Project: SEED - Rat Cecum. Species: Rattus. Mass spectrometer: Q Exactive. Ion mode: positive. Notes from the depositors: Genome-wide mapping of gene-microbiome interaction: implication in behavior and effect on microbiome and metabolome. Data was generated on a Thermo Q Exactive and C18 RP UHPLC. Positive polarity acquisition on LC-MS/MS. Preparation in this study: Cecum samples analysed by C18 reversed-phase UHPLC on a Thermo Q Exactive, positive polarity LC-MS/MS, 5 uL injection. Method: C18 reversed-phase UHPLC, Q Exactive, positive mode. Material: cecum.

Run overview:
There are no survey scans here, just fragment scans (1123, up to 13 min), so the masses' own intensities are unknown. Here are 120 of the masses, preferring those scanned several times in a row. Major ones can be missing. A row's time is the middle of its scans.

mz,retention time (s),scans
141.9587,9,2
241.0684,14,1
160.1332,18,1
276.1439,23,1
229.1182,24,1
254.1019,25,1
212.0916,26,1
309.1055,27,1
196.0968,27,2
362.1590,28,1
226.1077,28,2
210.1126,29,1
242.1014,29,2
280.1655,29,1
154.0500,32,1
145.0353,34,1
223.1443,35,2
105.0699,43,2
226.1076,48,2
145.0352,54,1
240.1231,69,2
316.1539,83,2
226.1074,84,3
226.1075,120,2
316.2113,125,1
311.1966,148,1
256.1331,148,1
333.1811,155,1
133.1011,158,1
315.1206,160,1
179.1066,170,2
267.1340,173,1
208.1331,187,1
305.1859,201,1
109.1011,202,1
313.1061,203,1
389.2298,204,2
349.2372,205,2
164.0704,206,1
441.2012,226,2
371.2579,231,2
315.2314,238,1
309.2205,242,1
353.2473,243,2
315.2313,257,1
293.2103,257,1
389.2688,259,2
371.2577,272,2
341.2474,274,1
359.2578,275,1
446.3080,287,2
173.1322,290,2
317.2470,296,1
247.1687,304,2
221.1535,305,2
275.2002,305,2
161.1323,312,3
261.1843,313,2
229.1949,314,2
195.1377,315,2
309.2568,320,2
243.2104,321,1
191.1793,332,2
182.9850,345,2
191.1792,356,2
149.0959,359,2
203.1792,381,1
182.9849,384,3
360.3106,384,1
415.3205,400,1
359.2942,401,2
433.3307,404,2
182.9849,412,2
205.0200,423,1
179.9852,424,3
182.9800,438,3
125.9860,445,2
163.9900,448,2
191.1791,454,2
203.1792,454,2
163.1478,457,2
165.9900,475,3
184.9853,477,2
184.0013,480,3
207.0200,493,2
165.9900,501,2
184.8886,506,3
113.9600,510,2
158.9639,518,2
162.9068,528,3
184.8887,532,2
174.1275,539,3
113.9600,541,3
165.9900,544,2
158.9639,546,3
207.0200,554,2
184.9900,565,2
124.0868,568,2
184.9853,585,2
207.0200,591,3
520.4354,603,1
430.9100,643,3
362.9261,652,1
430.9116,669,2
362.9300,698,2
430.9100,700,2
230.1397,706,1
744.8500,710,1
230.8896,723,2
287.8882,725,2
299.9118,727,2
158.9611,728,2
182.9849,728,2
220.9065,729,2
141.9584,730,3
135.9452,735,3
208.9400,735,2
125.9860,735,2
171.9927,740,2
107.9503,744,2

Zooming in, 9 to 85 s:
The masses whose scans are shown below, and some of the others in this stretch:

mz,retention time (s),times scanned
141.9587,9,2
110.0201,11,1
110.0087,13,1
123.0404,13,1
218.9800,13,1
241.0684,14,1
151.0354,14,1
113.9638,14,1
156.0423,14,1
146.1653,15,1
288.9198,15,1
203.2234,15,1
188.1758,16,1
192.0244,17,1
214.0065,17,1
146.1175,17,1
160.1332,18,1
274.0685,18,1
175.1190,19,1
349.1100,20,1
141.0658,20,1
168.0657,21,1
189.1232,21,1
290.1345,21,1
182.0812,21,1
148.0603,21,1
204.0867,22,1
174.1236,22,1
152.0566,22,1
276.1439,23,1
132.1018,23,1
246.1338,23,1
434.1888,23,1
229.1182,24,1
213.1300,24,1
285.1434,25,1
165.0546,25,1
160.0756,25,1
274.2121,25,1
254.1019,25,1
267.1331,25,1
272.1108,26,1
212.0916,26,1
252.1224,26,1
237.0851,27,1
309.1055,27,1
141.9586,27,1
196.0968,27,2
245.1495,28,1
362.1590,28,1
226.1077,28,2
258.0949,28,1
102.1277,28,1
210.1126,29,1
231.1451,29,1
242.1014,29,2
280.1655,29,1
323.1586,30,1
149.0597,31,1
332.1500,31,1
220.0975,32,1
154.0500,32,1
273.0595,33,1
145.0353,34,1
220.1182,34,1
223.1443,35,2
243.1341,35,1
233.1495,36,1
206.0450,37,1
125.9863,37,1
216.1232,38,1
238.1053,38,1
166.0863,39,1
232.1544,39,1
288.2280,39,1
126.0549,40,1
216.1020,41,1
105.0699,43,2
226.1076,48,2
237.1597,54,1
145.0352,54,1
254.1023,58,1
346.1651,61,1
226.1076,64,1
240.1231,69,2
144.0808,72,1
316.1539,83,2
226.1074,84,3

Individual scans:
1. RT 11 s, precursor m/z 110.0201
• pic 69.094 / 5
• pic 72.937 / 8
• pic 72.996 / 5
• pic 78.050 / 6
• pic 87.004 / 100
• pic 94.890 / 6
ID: Likely inorganic or metal-containing ion. A better scan would help confirm this. Confidence 0.90.

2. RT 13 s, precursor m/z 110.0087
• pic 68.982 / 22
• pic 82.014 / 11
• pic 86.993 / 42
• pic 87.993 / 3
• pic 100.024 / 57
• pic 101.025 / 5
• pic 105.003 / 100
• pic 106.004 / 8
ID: Probably not a sample metabolite as such: magnesium adduct ion, MgC3H4NO2+. Confidence 0.96.

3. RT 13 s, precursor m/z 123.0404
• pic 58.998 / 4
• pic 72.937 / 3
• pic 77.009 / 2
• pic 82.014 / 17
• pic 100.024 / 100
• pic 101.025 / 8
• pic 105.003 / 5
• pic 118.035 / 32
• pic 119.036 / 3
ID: Probably not a sample metabolite as such: magnesium adduct ion, MgC4H7N2O+. Confidence 0.89.

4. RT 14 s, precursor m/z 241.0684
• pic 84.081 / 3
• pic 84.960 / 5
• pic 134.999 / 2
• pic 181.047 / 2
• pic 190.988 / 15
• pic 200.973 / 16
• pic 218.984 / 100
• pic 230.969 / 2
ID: The ion is C9H14NaO6+. A better scan would help confirm this. Some main peaks are unassigned, so the spectrum may be mixed.

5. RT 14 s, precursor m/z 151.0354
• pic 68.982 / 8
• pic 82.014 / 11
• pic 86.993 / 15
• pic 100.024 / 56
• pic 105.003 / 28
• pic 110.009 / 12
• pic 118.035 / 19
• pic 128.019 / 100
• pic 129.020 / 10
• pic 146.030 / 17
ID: Probably not a sample metabolite as such: magnesium adduct ion, MgC5H7N2O2+. Confidence 0.79.

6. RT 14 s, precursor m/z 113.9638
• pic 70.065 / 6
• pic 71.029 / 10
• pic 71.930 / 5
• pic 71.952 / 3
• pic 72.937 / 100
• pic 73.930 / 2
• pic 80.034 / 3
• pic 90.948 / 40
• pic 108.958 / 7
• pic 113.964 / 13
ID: Probably not a sample metabolite as such: iron adduct ion, FeC2H4NO+. Confidence 0.97.

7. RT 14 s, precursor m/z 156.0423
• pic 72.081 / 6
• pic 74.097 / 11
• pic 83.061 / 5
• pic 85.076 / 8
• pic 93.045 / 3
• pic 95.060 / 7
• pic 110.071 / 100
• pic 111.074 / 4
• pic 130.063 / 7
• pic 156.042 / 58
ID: Likely inorganic or metal-containing ion. A better scan would help confirm this. Confidence 0.62.

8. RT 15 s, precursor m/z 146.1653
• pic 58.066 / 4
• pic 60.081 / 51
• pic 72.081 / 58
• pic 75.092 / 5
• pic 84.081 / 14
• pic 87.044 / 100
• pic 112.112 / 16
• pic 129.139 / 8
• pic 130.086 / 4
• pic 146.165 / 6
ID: The ion is C7H20N3+.

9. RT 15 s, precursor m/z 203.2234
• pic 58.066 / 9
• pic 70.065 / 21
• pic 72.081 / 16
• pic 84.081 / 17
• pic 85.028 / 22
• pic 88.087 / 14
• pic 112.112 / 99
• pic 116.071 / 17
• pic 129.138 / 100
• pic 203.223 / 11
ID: Best structure, with high confidence: Spermine, NCCCNCCCCNCCCN (C10H26N4, [M+H]+). Confidence 0.96. Class: Organonitrogen compounds.
Peak assignments:
  203.223 = C10H27N4+ precursor
  129.138 = C7H17N2+ from *CCCCNCCCN
  88.087 = C3H10N3+
  84.081 = C5H10N+
  72.081 = C4H10N+
  70.065 = C4H8N+
  58.066 = C3H8N+
Candidates for C10H26N4 [M+H]+, with the chance of each:
  Spermine, NCCCNCCCCNCCCN, p=96%
  none of these, p=4%

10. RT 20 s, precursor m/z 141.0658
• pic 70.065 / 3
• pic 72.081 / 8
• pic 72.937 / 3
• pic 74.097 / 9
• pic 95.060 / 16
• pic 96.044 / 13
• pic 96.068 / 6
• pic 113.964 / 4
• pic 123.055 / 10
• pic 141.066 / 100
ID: Ion C6H9N2O2+, likely [M+H]+ of C6H8N2O2; structure open. Confidence 0.90.
Peak assignments:
  141.066 = C6H9N2O2+ precursor
  123.055 = C6H7N2O+ loss of H2O
  96.044 = C5H6NO+ loss of CH3NO
  95.060 = C5H7N2+ loss of CH2O2
  70.065 = C4H8N+ loss of C2HNO2
Candidates for C6H8N2O2 [M+H]+, with the chance of each:
  imidazole propionate, O=C(O)CCc1c[nH]cn1, p=28%
  2-(1,2-dihydropyrazin-2-yl)acetic acid, O=C(O)CC1C=NC=CN1, p=4%
  none of these, p=68%

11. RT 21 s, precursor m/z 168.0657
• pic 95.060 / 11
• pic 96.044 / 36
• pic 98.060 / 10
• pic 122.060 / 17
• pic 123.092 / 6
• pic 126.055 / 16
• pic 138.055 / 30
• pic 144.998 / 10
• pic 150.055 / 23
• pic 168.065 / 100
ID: The ion is C8H10NO3+. Confidence 1.00.
Peak assignments:
  168.065 = C8H10NO3+ precursor
  150.055 = C8H8NO2+ loss of H2O
  138.055 = C7H8NO2+ loss of CH2O
  126.055 = C6H8NO2+ loss of C2H2O
  122.060 = C7H8NO+ loss of CH2O2
  98.060 = C5H8NO+ loss of C3H2O2
  96.044 = C5H6NO+ loss of C3H4O2

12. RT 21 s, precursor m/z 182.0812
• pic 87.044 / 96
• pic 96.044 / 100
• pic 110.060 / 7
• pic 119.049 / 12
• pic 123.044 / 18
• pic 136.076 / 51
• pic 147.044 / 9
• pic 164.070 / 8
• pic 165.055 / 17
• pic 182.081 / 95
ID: The ion is C9H12NO3+. Confidence 1.00.
Peak assignments:
  182.081 = C9H12NO3+ precursor
  165.055 = C9H9O3+ loss of NH3
  164.070 = C9H10NO2+ loss of H2O
  147.044 = C9H7O2+ loss of H2O + NH3
  136.076 = C8H10NO+ loss of CH2O2
  123.044 = C7H7O2+ loss of C2H5NO
  119.049 = C8H7O+ loss of CH5NO2
  110.060 = C6H8NO+ loss of C3H4O2
  96.044 = C5H6NO+ loss of C4H6O2
  87.044 = C4H7O2+ loss of C5H5NO
Candidates for C9H11NO3 [M+H]+, with the chance of each:
  4-(4-oxo-1-pyridinyl)butanoic acid, O=C(O)CCCn1ccc(=O)cc1, p=6%
  4-(2-oxo-1-pyridinyl)butanoic acid, O=C(O)CCCn1ccccc1=O, p=4%
  O=C([O-])CCC[n+]1cccc(O)c1 (in silico), p=4%
  none of these, p=86%

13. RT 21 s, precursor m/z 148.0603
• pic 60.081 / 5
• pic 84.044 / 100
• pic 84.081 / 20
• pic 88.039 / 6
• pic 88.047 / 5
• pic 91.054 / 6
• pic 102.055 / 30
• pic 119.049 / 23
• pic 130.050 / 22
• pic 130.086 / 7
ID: Formula C5H9NO4, ion [M+H]+. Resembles glutamic acid (NC(CCC(=O)O)C(=O)O) but not peak for peak; possibly an isomer. Class: Organic acids and derivatives / Carboxylic acids and derivatives.
Peak assignments:
  130.050 = C5H8NO3+ loss of H2O
  102.055 = C4H8NO2+ loss of CH2O2
  84.044 = C4H6NO+ loss of CH2O2 + H2O

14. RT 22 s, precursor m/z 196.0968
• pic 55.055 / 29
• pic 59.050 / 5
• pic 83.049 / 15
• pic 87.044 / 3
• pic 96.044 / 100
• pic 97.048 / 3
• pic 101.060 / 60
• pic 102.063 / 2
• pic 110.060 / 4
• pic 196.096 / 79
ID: The ion is C10H14NO3+. Confidence 0.99.
Peak assignments:
  196.096 = C10H14NO3+ precursor
  101.060 = C5H9O2+ loss of C5H5NO
  96.044 = C5H6NO+
  83.049 = C5H7O+
  59.050 = C3H7O+
  55.055 = C4H7+
Candidates for C10H13NO3 [M+H]+, with the chance of each:
  5-(4-oxo-1-pyridinyl)pentanoic acid, O=C(O)CCCCn1ccc(=O)cc1, p=14%
  O=C([O-])CCCC[n+]1cccc(O)c1 (in silico), p=3%
  none of these, p=83%

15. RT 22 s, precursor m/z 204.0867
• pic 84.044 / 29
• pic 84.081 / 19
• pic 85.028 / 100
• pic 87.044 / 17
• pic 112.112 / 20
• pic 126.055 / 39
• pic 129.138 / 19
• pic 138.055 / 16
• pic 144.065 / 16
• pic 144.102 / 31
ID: The ion is C8H14NO5+. Confidence 0.99.
Peak assignments:
  144.065 = C6H10NO3+ loss of C2H4O2
  138.055 = C7H8NO2+
  126.055 = C6H8NO2+ loss of C2H6O3
  87.044 = C4H7O2+
  85.028 = C4H5O2+
  84.081 = C5H10N+
  84.044 = C4H6NO+

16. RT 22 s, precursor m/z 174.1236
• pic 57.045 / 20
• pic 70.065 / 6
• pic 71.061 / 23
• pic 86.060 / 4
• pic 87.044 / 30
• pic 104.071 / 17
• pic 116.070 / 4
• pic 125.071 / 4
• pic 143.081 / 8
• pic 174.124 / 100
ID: Ion C7H16N3O2+, likely [M+H]+ of C7H15N3O2; structure open. Confidence 0.93. Class: Carboxylic acids and derivatives.
Peak assignments:
  174.124 = C7H16N3O2+ precursor
  143.081 = C6H11N2O2+ loss of CH5N
  125.071 = C6H9N2O+
  116.070 = C5H10NO2+ loss of C2H6N2
  104.071 = C4H10NO2+ loss of C3H6N2
  87.044 = C4H7O2+ loss of C3H9N3
  86.060 = C4H8NO+ loss of C3H8N2O
  71.061 = C3H7N2+
  70.065 = C4H8N+
  57.045 = C2H5N2+
Candidates for C7H15N3O2 [M+H]+, with the chance of each:
  CN=C(NC)NCCCC(=O)O (in silico), p=21%
  none of these, p=79%

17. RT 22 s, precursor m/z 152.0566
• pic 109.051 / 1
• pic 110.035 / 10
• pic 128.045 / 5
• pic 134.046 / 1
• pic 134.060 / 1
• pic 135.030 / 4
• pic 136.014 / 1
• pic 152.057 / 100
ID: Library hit: guanine; C5H5N5O; [M+H]+; [nH]1c(N)nc(=O)c2[nH]cnc12. Belongs to Organoheterocyclic compounds > Imidazopyrimidines.
Peak assignments:
  152.057 = C5H6N5O+ precursor
  135.030 = C5H3N4O+ loss of NH3
  134.046 = C5H4N5+ loss of H2O
  110.035 = C4H4N3O+ loss of CH2N2
  109.051 = C4H5N4+ loss of HNCO

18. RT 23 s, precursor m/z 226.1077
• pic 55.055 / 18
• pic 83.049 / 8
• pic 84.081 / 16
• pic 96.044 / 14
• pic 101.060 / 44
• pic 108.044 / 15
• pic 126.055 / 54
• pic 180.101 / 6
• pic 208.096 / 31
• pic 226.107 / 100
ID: Ion C11H16NO4+, likely [M+H]+ of C11H15NO4; structure open. Confidence 0.83.
Peak assignments:
  226.107 = C11H16NO4+ precursor
  208.096 = C11H14NO3+ loss of H2O
  180.101 = C10H14NO2+ loss of CH2O2
  126.055 = C6H8NO2+
  108.044 = C6H6NO+
  101.060 = C5H9O2+
  96.044 = C5H6NO+
  84.081 = C5H10N+
  83.049 = C5H7O+
  55.055 = C4H7+

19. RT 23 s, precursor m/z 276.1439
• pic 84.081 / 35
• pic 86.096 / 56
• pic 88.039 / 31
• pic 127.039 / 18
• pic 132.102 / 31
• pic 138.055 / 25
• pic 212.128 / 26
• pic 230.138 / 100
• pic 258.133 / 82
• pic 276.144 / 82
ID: The ion is C12H22NO6+. Confidence 0.98. Class: Carboxylic acids and derivatives.
Peak assignments:
  276.144 = C12H22NO6+ precursor
  258.133 = C12H20NO5+ loss of H2O
  230.138 = C11H20NO4+ loss of CH2O2
  212.128 = C11H18NO3+ loss of CH2O2 + H2O
  138.055 = C7H8NO2+
  132.102 = C6H14NO2+
  127.039 = C6H7O3+
  88.039 = C3H6NO2+
  86.096 = C5H12N+
  84.081 = C5H10N+
Candidates for C12H23NO7 [M+H-H2O]+, with the chance of each:
  CC(C)CC(NCC(=O)C(O)C(O)C(O)CO)C(=O)O, p=15%
  none of these, p=85%

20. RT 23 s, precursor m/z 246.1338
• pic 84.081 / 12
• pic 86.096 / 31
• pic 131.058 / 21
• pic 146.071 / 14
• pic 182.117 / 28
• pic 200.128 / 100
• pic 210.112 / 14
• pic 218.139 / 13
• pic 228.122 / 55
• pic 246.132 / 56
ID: The ion is C11H20NO5+. Confidence 1.00. Class: Carboxylic acids and derivatives.
Peak assignments:
  246.132 = C11H20NO5+ precursor
  228.122 = C11H18NO4+ loss of H2O
  218.139 = C10H20NO4+ loss of CO
  210.112 = C11H16NO3+ loss of 2 H2O
  200.128 = C10H18NO3+ loss of CH2O2
  182.117 = C10H16NO2+ loss of CH2O2 + H2O
  86.096 = C5H12N+
  84.081 = C5H10N+

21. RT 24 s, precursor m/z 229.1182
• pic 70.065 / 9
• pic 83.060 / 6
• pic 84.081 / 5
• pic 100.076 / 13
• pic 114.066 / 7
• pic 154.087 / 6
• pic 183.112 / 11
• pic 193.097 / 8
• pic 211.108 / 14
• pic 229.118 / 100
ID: The ion is C10H17N2O4+. Confidence 0.99.
Peak assignments:
  229.118 = C10H17N2O4+ precursor
  211.108 = C10H15N2O3+ loss of H2O
  193.097 = C10H13N2O2+ loss of 2 H2O
  183.112 = C9H15N2O2+ loss of CH2O2
  154.087 = C8H12NO2+ loss of C2H5NO2
  100.076 = C5H10NO+
  84.081 = C5H10N+
  83.060 = C4H7N2+
  70.065 = C4H8N+

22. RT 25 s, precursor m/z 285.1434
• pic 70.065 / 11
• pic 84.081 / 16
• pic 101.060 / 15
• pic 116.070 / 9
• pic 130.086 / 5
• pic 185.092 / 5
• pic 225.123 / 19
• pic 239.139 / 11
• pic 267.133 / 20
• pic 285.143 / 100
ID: Ion C13H21N2O5+, likely [M+H]+ of C13H20N2O5; structure open. Confidence 0.72.
Peak assignments:
  285.143 = C13H21N2O5+ precursor
  267.133 = C13H19N2O4+ loss of H2O
  239.139 = C12H19N2O3+ loss of CH2O2
  225.123 = C11H17N2O3+ loss of C2H4O2
  185.092 = C8H13N2O3+
  130.086 = C6H12NO2+
  116.070 = C5H10NO2+
  101.060 = C5H9O2+
  84.081 = C5H10N+
  70.065 = C4H8N+

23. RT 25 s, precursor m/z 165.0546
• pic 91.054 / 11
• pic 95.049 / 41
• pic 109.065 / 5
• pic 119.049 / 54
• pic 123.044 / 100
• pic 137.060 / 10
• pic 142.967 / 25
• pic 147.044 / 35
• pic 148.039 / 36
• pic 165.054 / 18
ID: The ion is C9H9O3+. Confidence 1.00.
Peak assignments:
  165.054 = C9H9O3+ precursor
  147.044 = C9H7O2+ loss of H2O
  137.060 = C8H9O2+ loss of CO
  123.044 = C7H7O2+ loss of C2H2O
  119.049 = C8H7O+ loss of CH2O2
  109.065 = C7H9O+ loss of C2O2
  95.049 = C6H7O+ loss of C3H2O2
  91.054 = C7H7+ loss of C2H2O3

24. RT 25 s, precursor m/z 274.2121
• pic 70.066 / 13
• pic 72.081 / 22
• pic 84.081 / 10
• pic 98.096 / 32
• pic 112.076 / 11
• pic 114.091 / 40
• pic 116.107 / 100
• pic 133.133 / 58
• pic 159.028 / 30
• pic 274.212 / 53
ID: Ion formula probably C13H28N3O3+. Confidence 0.59.
Peak assignments:
  274.212 = C13H28N3O3+ precursor
  133.133 = C6H17N2O+
  116.107 = C6H14NO+
  114.091 = C6H12NO+
  112.076 = C6H10NO+
  98.096 = C6H12N+
  84.081 = C5H10N+
  72.081 = C4H10N+
  70.066 = C4H8N+

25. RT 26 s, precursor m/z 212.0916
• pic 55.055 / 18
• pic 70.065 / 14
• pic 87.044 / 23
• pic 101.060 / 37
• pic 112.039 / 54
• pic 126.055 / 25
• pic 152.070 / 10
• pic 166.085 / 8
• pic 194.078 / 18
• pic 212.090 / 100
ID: Ion C10H14NO4+, likely [M+H]+ of C10H13NO4; structure open. Confidence 0.86.
Peak assignments:
  212.090 = C10H14NO4+ precursor
  166.085 = C9H12NO2+ loss of CH2O2
  152.070 = C8H10NO2+ loss of C2H4O2
  126.055 = C6H8NO2+ loss of C4H6O2
  112.039 = C5H6NO2+
  101.060 = C5H9O2+
  87.044 = C4H7O2+
  70.065 = C4H8N+
  55.055 = C4H7+

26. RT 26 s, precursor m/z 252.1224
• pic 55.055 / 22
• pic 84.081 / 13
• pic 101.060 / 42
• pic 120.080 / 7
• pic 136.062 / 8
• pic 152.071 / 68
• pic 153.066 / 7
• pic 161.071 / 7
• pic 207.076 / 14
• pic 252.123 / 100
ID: The ion is C13H18NO4+. Confidence 0.99.
Peak assignments:
  252.123 = C13H18NO4+ precursor
  152.071 = C8H10NO2+
  120.080 = C8H10N+
  101.060 = C5H9O2+
  84.081 = C5H10N+
  55.055 = C4H7+

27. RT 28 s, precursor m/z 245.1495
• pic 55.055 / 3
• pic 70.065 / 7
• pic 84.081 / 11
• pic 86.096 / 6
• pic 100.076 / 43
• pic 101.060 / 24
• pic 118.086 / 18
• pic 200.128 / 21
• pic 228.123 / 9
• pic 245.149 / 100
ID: The ion is C11H21N2O4+. Confidence 1.00. Class: Carboxylic acids and derivatives.
Peak assignments:
  245.149 = C11H21N2O4+ precursor
  228.123 = C11H18NO4+ loss of NH3
  200.128 = C10H18NO3+ loss of CH3NO
  118.086 = C5H12NO2+
  101.060 = C5H9O2+
  100.076 = C5H10NO+
  86.096 = C5H12N+
  84.081 = C5H10N+
  70.065 = C4H8N+
  55.055 = C4H7+

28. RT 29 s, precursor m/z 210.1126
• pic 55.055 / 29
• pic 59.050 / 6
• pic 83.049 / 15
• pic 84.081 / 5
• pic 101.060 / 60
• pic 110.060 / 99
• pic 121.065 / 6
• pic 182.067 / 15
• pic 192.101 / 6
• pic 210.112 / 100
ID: The ion is C11H16NO3+. Confidence 0.99.
Peak assignments:
  210.112 = C11H16NO3+ precursor
  192.101 = C11H14NO2+ loss of H2O
  121.065 = C8H9O+ loss of C3H7NO2
  110.060 = C6H8NO+
  101.060 = C5H9O2+
  84.081 = C5H10N+
  83.049 = C5H7O+
  59.050 = C3H7O+
  55.055 = C4H7+
Candidates for C11H15NO3 [M+H]+, with the chance of each:
  5-(4-methyl-2-oxo-1-pyridinyl)pentanoic acid, Cc1ccn(CCCCC(=O)O)c(=O)c1, p=6%
  5-(3-methyl-2-oxo-1-pyridinyl)pentanoic acid, Cc1cccn(CCCCC(=O)O)c1=O, p=4%
  none of these, p=90%

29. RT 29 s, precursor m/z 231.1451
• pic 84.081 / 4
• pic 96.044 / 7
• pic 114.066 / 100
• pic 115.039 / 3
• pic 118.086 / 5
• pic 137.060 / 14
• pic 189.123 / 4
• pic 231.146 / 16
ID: Ion C9H19N4O3+, likely [M+H]+ of C9H18N4O3; structure open. Confidence 0.99. Class: Carboxylic acids and derivatives.
Peak assignments:
  231.146 = C9H19N4O3+ precursor
  189.123 = C8H17N2O3+ loss of CH2N2
  118.086 = C5H12NO2+
  114.066 = C4H8N3O+
  96.044 = C5H6NO+
Candidates for C9H18N4O3 [M+H]+, with the chance of each:
  CC(C)C(NC(=O)CN(C)C(=N)N)C(=O)O, p=39%
  CC(NC(=N)N)C(=O)NC(C(=O)O)C(C)C (in silico), p=7%
  none of these, p=54%

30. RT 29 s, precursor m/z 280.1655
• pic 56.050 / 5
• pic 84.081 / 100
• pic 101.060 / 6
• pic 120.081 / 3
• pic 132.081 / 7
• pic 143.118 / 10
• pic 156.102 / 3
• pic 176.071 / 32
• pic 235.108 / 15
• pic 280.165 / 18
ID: The ion is C14H22N3O3+. Confidence 0.98.
Peak assignments:
  280.165 = C14H22N3O3+ precursor
  235.108 = C12H15N2O3+ loss of C2H7N
  176.071 = C10H10NO2+
  143.118 = C7H15N2O+
  132.081 = C9H10N+
  101.060 = C5H9O2+
  84.081 = C5H10N+
  56.050 = C3H6N+

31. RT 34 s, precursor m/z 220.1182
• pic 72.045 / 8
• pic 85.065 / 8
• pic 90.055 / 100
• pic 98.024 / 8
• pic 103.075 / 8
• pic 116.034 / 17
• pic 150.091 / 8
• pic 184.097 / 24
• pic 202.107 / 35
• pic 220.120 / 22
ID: Neutral formula C9H17NO5 ([M+H]+); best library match pantothenic acid, SMILES OC(C(=O)NCCC(=O)O)C(C)(C)CO. Belongs to Organic oxygen compounds / Organooxygen compounds.
Peak assignments:
  220.120 = C9H18NO5+ precursor
  202.107 = C9H16NO4+ loss of H2O
  184.097 = C9H14NO3+ loss of 2 H2O
  116.034 = C4H6NO3+ from *C(=O)NCCC(=O)O
  103.075 = C5H11O2+ from *C(O)C(C)(C)CO
  98.024 = C4H4NO2+
  90.055 = C3H8NO2+
  85.065 = C5H9O+
  72.045 = C3H6NO+

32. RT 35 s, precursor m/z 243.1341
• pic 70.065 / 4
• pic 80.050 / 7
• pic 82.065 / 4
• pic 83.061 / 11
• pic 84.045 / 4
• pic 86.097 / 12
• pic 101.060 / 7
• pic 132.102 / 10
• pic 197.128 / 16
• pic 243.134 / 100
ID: The ion is C11H19N2O4+. Confidence 1.00. Class: Carboxylic acids and derivatives.
Peak assignments:
  243.134 = C11H19N2O4+ precursor
  197.128 = C10H17N2O2+ loss of CH2O2
  132.102 = C6H14NO2+
  101.060 = C5H9O2+
  86.097 = C5H12N+
  84.045 = C4H6NO+
  83.061 = C4H7N2+
  82.065 = C5H8N+
  80.050 = C5H6N+
  70.065 = C4H8N+

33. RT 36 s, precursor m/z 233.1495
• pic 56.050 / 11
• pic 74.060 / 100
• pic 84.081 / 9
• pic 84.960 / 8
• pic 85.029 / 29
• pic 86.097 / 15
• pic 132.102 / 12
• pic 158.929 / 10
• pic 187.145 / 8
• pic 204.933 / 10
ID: Ion C10H21N2O4+, likely [M+H]+ of C10H20N2O4; structure open. Confidence 0.96. Class: Carboxylic acids and derivatives.
Peak assignments:
  187.145 = C9H19N2O2+ loss of CH2O2
  132.102 = C6H14NO2+
  86.097 = C5H12N+
  85.029 = C4H5O2+
  84.081 = C5H10N+
  74.060 = C3H8NO+
  56.050 = C3H6N+

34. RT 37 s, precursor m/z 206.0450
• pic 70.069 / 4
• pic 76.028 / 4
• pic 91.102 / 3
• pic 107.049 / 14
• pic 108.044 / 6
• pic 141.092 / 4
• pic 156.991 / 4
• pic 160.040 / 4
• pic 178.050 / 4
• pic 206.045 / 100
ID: Ion C10H8NO4+, likely [M+H]+ of C10H7NO4; structure open. Confidence 0.95.
Peak assignments:
  206.045 = C10H8NO4+ precursor
  178.050 = C9H8NO3+ loss of CO
  160.040 = C9H6NO2+ loss of CH2O2
  108.044 = C6H6NO+ loss of C4H2O3
  107.049 = C7H7O+ loss of C3HNO3
Candidates for C10H7NO4 [M+H]+, with the chance of each:
  xanthurenic acid, O=C(O)c1cc(O)c2cccc(O)c2n1, p=30%
  none of these, p=70%

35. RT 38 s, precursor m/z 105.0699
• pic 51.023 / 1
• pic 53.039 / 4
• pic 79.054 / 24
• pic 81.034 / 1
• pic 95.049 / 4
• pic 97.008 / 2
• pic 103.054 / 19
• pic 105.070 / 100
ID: The ion is C8H9+. Confidence 1.00.
Peak assignments:
  105.070 = C8H9+ precursor
  79.054 = C6H7+ loss of C2H2
  53.039 = C4H5+ loss of C4H4

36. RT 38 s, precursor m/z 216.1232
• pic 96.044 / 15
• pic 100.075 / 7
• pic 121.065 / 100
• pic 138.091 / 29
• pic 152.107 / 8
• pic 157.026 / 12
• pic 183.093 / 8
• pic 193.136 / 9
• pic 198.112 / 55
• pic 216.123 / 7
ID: Ion C10H18NO4+, likely [M+H]+ of C10H17NO4; structure open. Confidence 0.85.
Peak assignments:
  216.123 = C10H18NO4+ precursor
  198.112 = C10H16NO3+ loss of H2O
  152.107 = C9H14NO+ loss of CH2O2 + H2O
  138.091 = C8H12NO+ loss of C2H6O3
  121.065 = C8H9O+
  100.075 = C5H10NO+
  96.044 = C5H6NO+

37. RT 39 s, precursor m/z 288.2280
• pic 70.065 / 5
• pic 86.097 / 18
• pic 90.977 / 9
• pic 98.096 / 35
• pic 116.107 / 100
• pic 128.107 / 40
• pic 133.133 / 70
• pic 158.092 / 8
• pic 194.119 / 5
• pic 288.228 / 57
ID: Ion C14H30N3O3+, likely [M+H]+ of C14H29N3O3; structure open. Confidence 0.95. Class: Carboxylic acids and derivatives.
Peak assignments:
  288.228 = C14H30N3O3+ precursor
  158.092 = C6H12N3O2+
  133.133 = C6H17N2O+
  128.107 = C7H14NO+
  116.107 = C6H14NO+
  98.096 = C6H12N+
  86.097 = C5H12N+
  70.065 = C4H8N+

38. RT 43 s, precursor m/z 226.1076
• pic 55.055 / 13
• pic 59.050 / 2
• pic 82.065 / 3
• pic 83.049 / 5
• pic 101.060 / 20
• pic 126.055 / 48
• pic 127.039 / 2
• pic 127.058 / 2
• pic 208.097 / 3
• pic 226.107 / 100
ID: Ion C11H16NO4+, likely [M+H]+ of C11H15NO4; structure open. Confidence 0.95.
Peak assignments:
  226.107 = C11H16NO4+ precursor
  208.097 = C11H14NO3+ loss of H2O
  127.039 = C6H7O3+ loss of C5H9NO
  126.055 = C6H8NO2+
  101.060 = C5H9O2+
  83.049 = C5H7O+
  82.065 = C5H8N+
  59.050 = C3H7O+
  55.055 = C4H7+
Candidates for C11H15NO4 [M+H]+, with the chance of each:
  5-(3-hydroxy-2-methyl-4-oxo-1-pyridinyl)pentanoic acid, Cc1c(O)c(=O)ccn1CCCCC(=O)O, p=17%
  Cc1cc(O)cc(=O)n1CCCCC(=O)O (in silico), p=6%
  none of these, p=77%

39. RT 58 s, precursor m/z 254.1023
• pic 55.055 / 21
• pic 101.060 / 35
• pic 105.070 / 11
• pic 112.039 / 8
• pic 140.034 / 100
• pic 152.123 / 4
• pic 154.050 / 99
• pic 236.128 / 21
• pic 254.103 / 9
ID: Ion C12H16NO5+, likely [M+H]+ of C12H15NO5; structure open. Confidence 0.81.
Peak assignments:
  254.103 = C12H16NO5+ precursor
  154.050 = C7H8NO3+
  140.034 = C6H6NO3+
  112.039 = C5H6NO2+
  105.070 = C8H9+
  101.060 = C5H9O2+
  55.055 = C4H7+

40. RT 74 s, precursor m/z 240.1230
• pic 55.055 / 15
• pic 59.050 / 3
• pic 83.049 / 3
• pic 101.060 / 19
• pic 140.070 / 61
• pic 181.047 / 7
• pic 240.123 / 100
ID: The ion is C12H18NO4+. Confidence 0.99.
Peak assignments:
  240.123 = C12H18NO4+ precursor
  140.070 = C7H10NO2+
  101.060 = C5H9O2+
  83.049 = C5H7O+
  59.050 = C3H7O+
  55.055 = C4H7+
Candidates for C12H17NO4 [M+H]+, with the chance of each:
  CCc1c(O)c(=O)ccn1CCCCC(=O)O (in silico), p=17%
  none of these, p=83%

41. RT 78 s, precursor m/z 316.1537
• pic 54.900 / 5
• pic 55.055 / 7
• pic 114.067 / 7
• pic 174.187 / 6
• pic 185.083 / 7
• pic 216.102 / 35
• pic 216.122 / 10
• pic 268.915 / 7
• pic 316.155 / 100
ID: The ion is C18H22NO4+. Confidence 0.99.
Peak assignments:
  316.155 = C18H22NO4+ precursor
  216.122 = C10H18NO4+
  216.102 = C13H14NO2+
  185.083 = C12H11NO+•
  55.055 = C4H7+

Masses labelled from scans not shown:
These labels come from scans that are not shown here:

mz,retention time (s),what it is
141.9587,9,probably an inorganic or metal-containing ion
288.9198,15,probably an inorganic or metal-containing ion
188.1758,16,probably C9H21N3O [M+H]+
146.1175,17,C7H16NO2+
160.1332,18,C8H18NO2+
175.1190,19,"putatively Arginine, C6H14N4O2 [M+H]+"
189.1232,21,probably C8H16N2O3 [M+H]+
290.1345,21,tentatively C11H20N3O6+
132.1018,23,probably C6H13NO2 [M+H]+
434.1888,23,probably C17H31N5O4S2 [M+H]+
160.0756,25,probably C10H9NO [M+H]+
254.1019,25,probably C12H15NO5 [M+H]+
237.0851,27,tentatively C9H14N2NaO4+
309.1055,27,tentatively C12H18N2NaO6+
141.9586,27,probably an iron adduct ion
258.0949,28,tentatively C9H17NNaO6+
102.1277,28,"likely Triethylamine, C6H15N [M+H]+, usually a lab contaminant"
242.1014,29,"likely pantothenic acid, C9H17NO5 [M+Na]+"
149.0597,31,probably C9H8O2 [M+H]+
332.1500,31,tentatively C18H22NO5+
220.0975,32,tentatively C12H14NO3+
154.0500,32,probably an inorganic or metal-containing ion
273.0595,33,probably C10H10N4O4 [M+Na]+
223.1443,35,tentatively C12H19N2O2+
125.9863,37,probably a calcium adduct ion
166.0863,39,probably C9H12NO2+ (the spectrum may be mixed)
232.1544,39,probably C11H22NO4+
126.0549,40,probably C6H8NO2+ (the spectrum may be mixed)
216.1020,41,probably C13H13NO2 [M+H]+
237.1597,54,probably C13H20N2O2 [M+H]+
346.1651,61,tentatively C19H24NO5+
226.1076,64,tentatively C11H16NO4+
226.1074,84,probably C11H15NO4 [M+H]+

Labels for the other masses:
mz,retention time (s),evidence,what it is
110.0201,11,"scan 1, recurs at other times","probably an inorganic or metal-containing ion (perhaps background, or a peak's tail)"
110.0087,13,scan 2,probably a magnesium adduct ion
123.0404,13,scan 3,probably a magnesium adduct ion
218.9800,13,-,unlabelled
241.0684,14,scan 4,probably C9H14NaO6+ (the spectrum may be mixed)
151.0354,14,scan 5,probably a magnesium adduct ion
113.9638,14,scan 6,probably an iron adduct ion
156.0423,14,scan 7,probably an inorganic or metal-containing ion
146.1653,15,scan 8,probably C7H20N3+
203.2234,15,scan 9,"Spermine, C10H26N4 [M+H]+"
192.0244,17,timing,probably [M+2Na-H]+ of the molecule that gives 148.0603 (tentatively glutamic acid or an isomer)
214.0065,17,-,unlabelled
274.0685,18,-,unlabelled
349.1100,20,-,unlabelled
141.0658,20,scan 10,probably C6H8N2O2 [M+H]+
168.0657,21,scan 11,C8H10NO3+
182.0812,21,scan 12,C9H12NO3+
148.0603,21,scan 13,"tentatively glutamic acid or an isomer, C5H9NO4 [M+H]+"
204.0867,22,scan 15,C8H14NO5+
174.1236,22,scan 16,probably C7H15N3O2 [M+H]+
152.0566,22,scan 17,"putatively guanine, C5H5N5O [M+H]+"
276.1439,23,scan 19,C12H22NO6+
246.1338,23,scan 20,C11H20NO5+
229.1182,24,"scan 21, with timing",probably [M+NH4]+ of the molecule that gives 212.0916 (C10H13NO4)
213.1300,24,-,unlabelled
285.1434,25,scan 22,probably C13H20N2O5 [M+H]+
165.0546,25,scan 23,C9H9O3+
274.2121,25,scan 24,tentatively C13H28N3O3+
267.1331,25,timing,probably [M+H-H2O]+ of the molecule that gives 285.1434 (C13H20N2O5)
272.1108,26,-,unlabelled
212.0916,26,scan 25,probably C10H13NO4 [M+H]+
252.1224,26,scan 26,C13H18NO4+
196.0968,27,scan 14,C10H14NO3+
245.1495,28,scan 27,C11H21N2O4+
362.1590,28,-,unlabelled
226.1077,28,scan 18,probably C11H15NO4 [M+H]+
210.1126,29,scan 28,C11H16NO3+
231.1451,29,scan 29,probably C9H18N4O3 [M+H]+
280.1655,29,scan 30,C14H22N3O3+
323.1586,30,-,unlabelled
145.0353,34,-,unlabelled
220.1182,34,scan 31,"putatively pantothenic acid, C9H17NO5 [M+H]+"
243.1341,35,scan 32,C11H19N2O4+
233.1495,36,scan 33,probably C10H20N2O4 [M+H]+
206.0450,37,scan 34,probably C10H7NO4 [M+H]+
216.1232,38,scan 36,probably C10H17NO4 [M+H]+
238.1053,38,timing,probably [M+Na]+ of the molecule that gives 216.1232 (C10H17NO4)
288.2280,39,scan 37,probably C14H29N3O3 [M+H]+
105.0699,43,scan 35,C8H9+
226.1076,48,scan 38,probably C11H15NO4 [M+H]+
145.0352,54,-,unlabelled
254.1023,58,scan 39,probably C12H15NO5 [M+H]+
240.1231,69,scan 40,C12H18NO4+
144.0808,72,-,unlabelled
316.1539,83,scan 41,C18H22NO4+

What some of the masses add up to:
- At 21 s, 2 masses probably come from one molecule, tentatively glutamic acid or an isomer (C5H9NO4): 148.0603 [M+H]+ and 192.0244 [M+2Na-H]+.
- At 25 s, 2 masses probably come from one molecule, C13H20N2O5: 285.1434 [M+H]+ and 267.1331 [M+H-H2O]+.
- At 26 s, 2 masses probably come from one molecule, C10H13NO4: 212.0916 [M+H]+ and 229.1182 [M+NH4]+.
- At 38 s, 2 masses probably come from one molecule, C10H17NO4: 216.1232 [M+H]+ and 238.1053 [M+Na]+.